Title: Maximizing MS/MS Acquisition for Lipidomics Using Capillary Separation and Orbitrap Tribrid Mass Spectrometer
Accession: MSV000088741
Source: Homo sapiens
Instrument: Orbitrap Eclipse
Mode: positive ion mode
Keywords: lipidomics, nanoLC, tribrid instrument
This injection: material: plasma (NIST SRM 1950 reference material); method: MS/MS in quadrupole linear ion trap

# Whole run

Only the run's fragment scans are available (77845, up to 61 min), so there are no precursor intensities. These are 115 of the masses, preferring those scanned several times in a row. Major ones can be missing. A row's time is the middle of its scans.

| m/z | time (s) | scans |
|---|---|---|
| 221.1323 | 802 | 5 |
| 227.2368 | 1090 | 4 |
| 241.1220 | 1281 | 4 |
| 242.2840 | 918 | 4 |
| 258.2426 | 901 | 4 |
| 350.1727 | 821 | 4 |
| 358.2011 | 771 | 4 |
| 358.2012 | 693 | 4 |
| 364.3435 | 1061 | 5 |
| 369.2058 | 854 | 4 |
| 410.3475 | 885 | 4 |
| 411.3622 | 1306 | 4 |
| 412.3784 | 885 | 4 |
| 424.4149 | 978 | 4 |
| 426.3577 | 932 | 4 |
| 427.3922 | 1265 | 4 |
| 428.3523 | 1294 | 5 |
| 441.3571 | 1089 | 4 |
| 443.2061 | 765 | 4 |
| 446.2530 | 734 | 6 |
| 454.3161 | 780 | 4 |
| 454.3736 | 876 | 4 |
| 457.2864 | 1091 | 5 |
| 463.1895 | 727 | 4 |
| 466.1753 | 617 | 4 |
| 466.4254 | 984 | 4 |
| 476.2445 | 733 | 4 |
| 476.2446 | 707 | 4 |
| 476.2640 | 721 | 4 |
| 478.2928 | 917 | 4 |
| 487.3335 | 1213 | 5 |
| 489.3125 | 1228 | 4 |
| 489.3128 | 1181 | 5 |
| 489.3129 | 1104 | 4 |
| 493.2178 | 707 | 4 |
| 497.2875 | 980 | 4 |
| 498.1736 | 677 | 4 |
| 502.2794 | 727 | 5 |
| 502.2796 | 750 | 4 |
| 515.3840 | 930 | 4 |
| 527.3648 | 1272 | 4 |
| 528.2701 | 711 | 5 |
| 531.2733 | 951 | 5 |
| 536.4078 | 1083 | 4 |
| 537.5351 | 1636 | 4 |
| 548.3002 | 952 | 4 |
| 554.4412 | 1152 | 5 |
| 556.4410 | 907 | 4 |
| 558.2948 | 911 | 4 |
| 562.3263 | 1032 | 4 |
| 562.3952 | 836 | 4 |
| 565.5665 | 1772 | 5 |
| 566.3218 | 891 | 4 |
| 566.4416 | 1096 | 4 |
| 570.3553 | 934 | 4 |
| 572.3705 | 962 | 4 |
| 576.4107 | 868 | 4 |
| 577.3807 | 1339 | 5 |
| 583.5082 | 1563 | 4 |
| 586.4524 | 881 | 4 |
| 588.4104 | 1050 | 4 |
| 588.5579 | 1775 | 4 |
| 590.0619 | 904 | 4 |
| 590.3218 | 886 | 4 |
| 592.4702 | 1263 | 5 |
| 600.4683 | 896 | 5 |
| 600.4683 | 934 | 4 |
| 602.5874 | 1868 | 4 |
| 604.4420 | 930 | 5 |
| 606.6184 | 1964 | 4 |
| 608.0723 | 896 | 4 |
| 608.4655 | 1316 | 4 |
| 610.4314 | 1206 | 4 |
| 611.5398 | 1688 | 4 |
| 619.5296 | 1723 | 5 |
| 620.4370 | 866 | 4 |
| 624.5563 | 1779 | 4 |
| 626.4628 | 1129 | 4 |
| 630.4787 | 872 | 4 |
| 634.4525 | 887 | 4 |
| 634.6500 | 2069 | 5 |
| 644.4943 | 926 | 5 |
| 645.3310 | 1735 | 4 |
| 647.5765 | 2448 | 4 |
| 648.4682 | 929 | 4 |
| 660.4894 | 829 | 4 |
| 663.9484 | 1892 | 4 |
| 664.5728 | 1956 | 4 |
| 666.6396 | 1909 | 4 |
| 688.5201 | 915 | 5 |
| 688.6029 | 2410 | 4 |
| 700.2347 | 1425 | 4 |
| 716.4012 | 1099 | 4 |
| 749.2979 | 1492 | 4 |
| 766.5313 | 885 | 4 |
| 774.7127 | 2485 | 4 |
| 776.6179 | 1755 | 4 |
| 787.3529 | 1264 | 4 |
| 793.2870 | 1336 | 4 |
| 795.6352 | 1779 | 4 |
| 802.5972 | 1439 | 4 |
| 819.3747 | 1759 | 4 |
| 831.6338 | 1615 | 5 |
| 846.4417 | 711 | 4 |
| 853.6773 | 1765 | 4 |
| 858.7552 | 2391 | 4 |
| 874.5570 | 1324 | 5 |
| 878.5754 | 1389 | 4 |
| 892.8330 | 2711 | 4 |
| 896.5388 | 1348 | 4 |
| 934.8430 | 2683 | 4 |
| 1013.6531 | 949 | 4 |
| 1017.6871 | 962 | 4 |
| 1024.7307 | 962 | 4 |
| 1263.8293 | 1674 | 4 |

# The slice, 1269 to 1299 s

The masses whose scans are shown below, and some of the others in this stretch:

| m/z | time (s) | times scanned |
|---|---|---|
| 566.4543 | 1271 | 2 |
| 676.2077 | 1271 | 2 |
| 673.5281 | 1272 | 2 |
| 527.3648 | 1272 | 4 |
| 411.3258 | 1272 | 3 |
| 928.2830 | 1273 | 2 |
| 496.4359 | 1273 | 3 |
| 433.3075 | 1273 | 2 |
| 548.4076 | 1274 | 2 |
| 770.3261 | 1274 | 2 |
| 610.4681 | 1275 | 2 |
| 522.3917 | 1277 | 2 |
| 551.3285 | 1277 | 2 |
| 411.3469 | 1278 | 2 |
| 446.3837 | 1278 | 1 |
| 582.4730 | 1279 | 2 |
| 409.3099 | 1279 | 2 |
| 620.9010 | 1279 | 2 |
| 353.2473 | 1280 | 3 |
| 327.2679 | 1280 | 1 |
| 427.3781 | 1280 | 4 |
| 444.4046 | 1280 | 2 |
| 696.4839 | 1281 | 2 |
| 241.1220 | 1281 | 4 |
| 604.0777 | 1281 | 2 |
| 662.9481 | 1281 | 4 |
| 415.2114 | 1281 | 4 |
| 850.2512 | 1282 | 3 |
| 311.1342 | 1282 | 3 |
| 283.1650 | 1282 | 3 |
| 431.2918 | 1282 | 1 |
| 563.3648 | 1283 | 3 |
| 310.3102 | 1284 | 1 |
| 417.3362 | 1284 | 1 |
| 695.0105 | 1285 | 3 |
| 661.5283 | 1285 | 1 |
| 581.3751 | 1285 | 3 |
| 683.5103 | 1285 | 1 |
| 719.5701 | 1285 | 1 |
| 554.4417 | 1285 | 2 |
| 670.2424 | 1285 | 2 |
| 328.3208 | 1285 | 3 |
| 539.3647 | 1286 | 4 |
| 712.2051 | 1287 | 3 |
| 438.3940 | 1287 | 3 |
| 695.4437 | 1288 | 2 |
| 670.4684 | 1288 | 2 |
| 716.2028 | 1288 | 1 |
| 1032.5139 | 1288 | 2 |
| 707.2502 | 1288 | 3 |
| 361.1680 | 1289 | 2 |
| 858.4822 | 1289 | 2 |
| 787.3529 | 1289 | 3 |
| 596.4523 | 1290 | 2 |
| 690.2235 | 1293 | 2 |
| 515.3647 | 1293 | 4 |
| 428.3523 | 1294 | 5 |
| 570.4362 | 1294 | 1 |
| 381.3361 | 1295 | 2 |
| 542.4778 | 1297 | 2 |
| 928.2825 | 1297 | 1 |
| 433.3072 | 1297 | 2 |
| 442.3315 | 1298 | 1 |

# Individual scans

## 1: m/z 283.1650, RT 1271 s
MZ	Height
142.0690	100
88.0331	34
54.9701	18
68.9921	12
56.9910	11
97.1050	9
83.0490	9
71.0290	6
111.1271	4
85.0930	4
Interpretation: Best ion formula, uncertain: C14H23N2O4+. This scan alone may not settle the call. Some main peaks are unassigned, so the spectrum may be mixed.

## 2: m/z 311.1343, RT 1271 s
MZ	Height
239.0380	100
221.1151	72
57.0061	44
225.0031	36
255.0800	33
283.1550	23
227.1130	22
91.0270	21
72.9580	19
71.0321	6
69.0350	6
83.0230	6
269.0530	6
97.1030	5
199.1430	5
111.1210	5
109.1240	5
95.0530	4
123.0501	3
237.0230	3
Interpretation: Reads as siloxane background ion. This scan alone may not settle the call. (p = 0.93)

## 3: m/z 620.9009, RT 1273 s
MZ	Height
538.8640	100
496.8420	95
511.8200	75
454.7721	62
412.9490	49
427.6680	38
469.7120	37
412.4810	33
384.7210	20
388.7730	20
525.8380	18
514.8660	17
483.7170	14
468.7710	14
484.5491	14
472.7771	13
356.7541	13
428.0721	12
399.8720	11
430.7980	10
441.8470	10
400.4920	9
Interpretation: Reads as inorganic or metal-containing ion. (p = 0.65)

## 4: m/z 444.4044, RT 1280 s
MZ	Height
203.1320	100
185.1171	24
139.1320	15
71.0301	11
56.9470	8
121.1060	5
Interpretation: Best ion formula, uncertain: C26H54NO4+.

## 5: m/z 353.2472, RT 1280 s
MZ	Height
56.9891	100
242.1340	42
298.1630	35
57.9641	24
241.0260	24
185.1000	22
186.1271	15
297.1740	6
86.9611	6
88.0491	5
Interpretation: Ion formula C24H33O2+; adduct and structure open. This scan alone may not settle the call. Some main peaks are unassigned, so the spectrum may be mixed.

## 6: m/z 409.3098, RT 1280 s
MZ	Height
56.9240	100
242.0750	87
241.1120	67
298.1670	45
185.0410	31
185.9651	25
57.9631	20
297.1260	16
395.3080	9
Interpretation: Ion formula C28H41O2+; adduct and structure open. This scan alone may not settle the call. Some main peaks are unassigned, so the spectrum may be mixed.

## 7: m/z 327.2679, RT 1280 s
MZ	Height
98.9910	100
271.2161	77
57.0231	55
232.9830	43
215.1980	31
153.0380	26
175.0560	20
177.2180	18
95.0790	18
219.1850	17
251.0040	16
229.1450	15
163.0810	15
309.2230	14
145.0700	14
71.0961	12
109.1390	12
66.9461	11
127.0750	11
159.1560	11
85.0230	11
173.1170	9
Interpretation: Formula: undetermined. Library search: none.

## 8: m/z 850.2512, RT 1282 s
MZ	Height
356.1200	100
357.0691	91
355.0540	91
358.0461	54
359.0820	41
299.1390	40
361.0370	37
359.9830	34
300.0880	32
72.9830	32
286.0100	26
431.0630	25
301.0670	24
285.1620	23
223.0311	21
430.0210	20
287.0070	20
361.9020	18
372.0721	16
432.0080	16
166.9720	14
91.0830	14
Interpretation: Reads as siloxane background ion. This scan alone may not settle the call. (p = 0.93)

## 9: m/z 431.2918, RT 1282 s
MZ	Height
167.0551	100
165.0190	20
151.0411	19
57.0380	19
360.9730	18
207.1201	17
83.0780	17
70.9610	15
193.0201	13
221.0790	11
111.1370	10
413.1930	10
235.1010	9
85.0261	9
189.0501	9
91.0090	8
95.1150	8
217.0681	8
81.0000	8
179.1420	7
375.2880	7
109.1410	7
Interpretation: Best ion formula, uncertain: C28H40NaO2+. This ion alone may not settle the call. Some main peaks are unassigned, so the spectrum may be mixed.

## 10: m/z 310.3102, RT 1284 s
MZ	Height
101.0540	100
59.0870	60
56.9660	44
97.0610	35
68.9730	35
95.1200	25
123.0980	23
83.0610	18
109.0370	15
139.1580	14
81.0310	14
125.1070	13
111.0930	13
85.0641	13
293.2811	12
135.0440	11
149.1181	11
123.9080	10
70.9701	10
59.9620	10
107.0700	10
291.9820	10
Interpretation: Formula: undetermined. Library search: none.

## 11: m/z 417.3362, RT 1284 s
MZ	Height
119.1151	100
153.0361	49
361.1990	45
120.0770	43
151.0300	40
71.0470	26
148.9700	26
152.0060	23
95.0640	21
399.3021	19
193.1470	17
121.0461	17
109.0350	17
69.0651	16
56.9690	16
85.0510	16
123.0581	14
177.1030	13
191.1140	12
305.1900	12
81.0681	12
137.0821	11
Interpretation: Best ion formula, uncertain: C27H45O3+.

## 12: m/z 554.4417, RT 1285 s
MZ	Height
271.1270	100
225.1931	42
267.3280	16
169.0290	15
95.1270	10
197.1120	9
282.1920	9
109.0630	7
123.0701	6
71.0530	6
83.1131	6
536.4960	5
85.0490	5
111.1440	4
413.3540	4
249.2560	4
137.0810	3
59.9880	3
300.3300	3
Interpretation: Ion formula C32H60NO6+; adduct and structure open. This scan alone may not settle the call. Some main peaks are unassigned, so the spectrum may be mixed.

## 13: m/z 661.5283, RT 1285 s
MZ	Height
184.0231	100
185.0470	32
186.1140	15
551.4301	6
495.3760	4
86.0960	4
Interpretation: Ion formula C36H74N2O6P+; adduct and structure open. This scan alone may not settle the call.

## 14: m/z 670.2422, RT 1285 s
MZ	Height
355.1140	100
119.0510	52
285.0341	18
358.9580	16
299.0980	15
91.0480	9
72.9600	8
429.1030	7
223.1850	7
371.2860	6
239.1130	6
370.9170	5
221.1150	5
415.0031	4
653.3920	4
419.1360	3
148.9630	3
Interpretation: Reads as siloxane background ion. This scan alone may not settle the call. (p = 0.93)

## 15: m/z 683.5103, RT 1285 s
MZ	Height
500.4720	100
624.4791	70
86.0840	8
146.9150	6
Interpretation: Likely the lipid SM 31:1;O2 (C36H73N2O6P, [M+Na]+). This ion alone may not settle the call. (p = 0.90)

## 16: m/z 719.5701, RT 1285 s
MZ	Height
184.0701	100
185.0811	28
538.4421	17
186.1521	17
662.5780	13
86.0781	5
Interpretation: Best ion formula, uncertain: C39H80N2O7P+.

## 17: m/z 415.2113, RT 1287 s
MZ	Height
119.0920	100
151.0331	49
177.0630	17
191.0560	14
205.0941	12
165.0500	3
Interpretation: Best ion formula, uncertain: C24H31O6+. This scan alone may not settle the call.

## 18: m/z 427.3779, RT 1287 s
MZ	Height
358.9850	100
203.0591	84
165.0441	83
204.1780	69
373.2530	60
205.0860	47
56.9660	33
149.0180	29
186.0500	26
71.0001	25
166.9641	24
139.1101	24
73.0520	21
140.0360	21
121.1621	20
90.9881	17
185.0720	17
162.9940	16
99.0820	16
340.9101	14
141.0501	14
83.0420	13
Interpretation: Ion formula C26H51O4+; adduct and structure open. This scan alone may not settle the call. Some main peaks are unassigned, so the spectrum may be mixed.

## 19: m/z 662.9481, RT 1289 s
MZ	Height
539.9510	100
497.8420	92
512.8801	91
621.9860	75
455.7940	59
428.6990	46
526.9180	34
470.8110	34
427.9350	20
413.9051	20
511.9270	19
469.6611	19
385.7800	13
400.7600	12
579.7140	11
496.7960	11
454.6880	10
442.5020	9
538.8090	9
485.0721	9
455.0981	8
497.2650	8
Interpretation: Reads as inorganic or metal-containing ion. (p = 0.65)

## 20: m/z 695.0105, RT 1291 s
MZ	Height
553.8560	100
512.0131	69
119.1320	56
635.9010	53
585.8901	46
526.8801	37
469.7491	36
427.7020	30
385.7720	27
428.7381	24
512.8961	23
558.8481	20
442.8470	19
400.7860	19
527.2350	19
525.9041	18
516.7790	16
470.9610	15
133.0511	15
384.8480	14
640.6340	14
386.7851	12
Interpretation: Reads as inorganic or metal-containing ion. (p = 0.65)

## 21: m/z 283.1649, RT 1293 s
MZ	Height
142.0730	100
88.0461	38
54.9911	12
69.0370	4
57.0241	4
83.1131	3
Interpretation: Best ion formula, uncertain: C14H23N2O4+. This scan alone may not settle the call. (p = 0.72).
Ranked candidates for C7H11NO2 [2M+H]+:
1-morpholin-4-ylprop-2-en-1-one, C=CC(=O)N1CCOCC1: 0.24
not listed: 0.76

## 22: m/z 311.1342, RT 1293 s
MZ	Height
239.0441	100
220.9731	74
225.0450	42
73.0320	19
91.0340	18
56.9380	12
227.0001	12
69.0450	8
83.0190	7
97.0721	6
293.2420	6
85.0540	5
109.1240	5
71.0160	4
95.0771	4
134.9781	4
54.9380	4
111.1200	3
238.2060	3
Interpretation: Reads as siloxane background ion. This scan alone may not settle the call. (p = 0.93)

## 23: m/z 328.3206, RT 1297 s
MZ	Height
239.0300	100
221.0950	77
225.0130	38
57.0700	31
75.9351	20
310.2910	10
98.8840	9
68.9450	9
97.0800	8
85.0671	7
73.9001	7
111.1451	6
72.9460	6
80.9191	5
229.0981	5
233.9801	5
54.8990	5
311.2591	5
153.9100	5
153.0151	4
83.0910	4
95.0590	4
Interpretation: Best ion formula, uncertain: C20H42NO2+. Some main peaks are unassigned, so the spectrum may be mixed.

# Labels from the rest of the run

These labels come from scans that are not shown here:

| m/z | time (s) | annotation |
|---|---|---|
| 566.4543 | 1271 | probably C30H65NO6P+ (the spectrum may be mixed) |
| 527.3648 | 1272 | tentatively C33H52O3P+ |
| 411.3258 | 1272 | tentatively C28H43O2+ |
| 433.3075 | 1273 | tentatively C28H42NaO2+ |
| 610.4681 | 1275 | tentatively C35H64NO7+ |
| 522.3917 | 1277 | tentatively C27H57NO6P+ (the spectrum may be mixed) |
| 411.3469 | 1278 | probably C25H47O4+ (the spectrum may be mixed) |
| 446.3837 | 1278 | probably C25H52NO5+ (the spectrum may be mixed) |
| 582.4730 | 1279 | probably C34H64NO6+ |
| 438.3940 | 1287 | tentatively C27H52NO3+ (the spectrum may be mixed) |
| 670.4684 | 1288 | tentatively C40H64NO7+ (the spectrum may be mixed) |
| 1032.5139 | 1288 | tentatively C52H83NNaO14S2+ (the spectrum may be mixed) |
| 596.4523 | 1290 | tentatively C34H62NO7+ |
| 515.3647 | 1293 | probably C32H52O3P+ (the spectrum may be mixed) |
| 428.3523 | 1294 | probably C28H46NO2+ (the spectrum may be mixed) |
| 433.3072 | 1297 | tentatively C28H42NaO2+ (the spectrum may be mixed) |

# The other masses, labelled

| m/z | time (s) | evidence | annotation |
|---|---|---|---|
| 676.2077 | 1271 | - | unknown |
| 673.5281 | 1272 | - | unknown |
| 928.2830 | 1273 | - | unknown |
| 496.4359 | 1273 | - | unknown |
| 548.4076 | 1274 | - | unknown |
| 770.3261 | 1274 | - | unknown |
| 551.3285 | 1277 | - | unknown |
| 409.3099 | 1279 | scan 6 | probably C28H41O2+ (the spectrum may be mixed) |
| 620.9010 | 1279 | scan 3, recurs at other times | probably an inorganic or metal-containing ion (perhaps background, or a peak's tail) |
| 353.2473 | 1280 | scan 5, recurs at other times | probably C24H33O2+ (the spectrum may be mixed) (perhaps background, or a peak's tail) |
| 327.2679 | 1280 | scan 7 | unknown |
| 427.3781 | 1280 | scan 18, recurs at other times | probably C26H51O4+ (the spectrum may be mixed) (perhaps background, or a peak's tail) |
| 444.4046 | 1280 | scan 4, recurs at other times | tentatively C26H54NO4+ (perhaps background, or a peak's tail) |
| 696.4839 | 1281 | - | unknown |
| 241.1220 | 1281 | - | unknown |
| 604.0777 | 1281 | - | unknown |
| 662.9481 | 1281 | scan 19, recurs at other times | probably an inorganic or metal-containing ion (perhaps background, or a peak's tail) |
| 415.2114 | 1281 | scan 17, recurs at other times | tentatively C24H31O6+ (perhaps background, or a peak's tail) |
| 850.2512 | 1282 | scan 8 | probably a siloxane background ion |
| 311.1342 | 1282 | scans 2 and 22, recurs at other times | probably a siloxane background ion (perhaps background, or a peak's tail) |
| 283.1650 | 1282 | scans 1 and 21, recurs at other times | tentatively C14H23N2O4+ (the spectrum may be mixed) (perhaps background, or a peak's tail) |
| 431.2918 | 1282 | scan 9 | tentatively C28H40NaO2+ (the spectrum may be mixed) |
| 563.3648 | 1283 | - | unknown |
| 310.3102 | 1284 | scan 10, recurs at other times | unknown (perhaps background, or a peak's tail) |
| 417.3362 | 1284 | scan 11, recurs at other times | tentatively C27H45O3+ (perhaps background, or a peak's tail) |
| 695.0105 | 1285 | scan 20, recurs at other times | probably an inorganic or metal-containing ion (perhaps background, or a peak's tail) |
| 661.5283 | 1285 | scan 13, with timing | probably [M+H]+ of the molecule that gives 683.5103 (likely SM 31:1;O2) |
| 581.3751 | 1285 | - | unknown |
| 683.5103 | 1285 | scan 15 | likely SM 31:1;O2, C36H73N2O6P [M+Na]+ |
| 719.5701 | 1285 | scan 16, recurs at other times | tentatively C39H80N2O7P+ (perhaps background, or a peak's tail) |
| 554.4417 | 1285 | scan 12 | probably C32H60NO6+ (the spectrum may be mixed) |
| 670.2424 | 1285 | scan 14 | probably a siloxane background ion |
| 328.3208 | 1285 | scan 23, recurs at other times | tentatively C20H42NO2+ (the spectrum may be mixed) (perhaps background, or a peak's tail) |
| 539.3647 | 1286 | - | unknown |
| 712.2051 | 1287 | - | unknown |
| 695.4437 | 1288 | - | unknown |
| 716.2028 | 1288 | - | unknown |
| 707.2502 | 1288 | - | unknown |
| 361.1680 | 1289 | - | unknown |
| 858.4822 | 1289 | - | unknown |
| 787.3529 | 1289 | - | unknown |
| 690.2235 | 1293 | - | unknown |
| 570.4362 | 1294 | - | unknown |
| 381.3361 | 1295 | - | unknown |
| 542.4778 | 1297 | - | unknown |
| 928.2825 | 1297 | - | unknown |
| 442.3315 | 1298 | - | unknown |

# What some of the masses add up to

- At 1285 s, 2 masses probably come from one molecule, likely SM 31:1;O2 (C36H73N2O6P): 683.5103 [M+Na]+ and 661.5283 [M+H]+.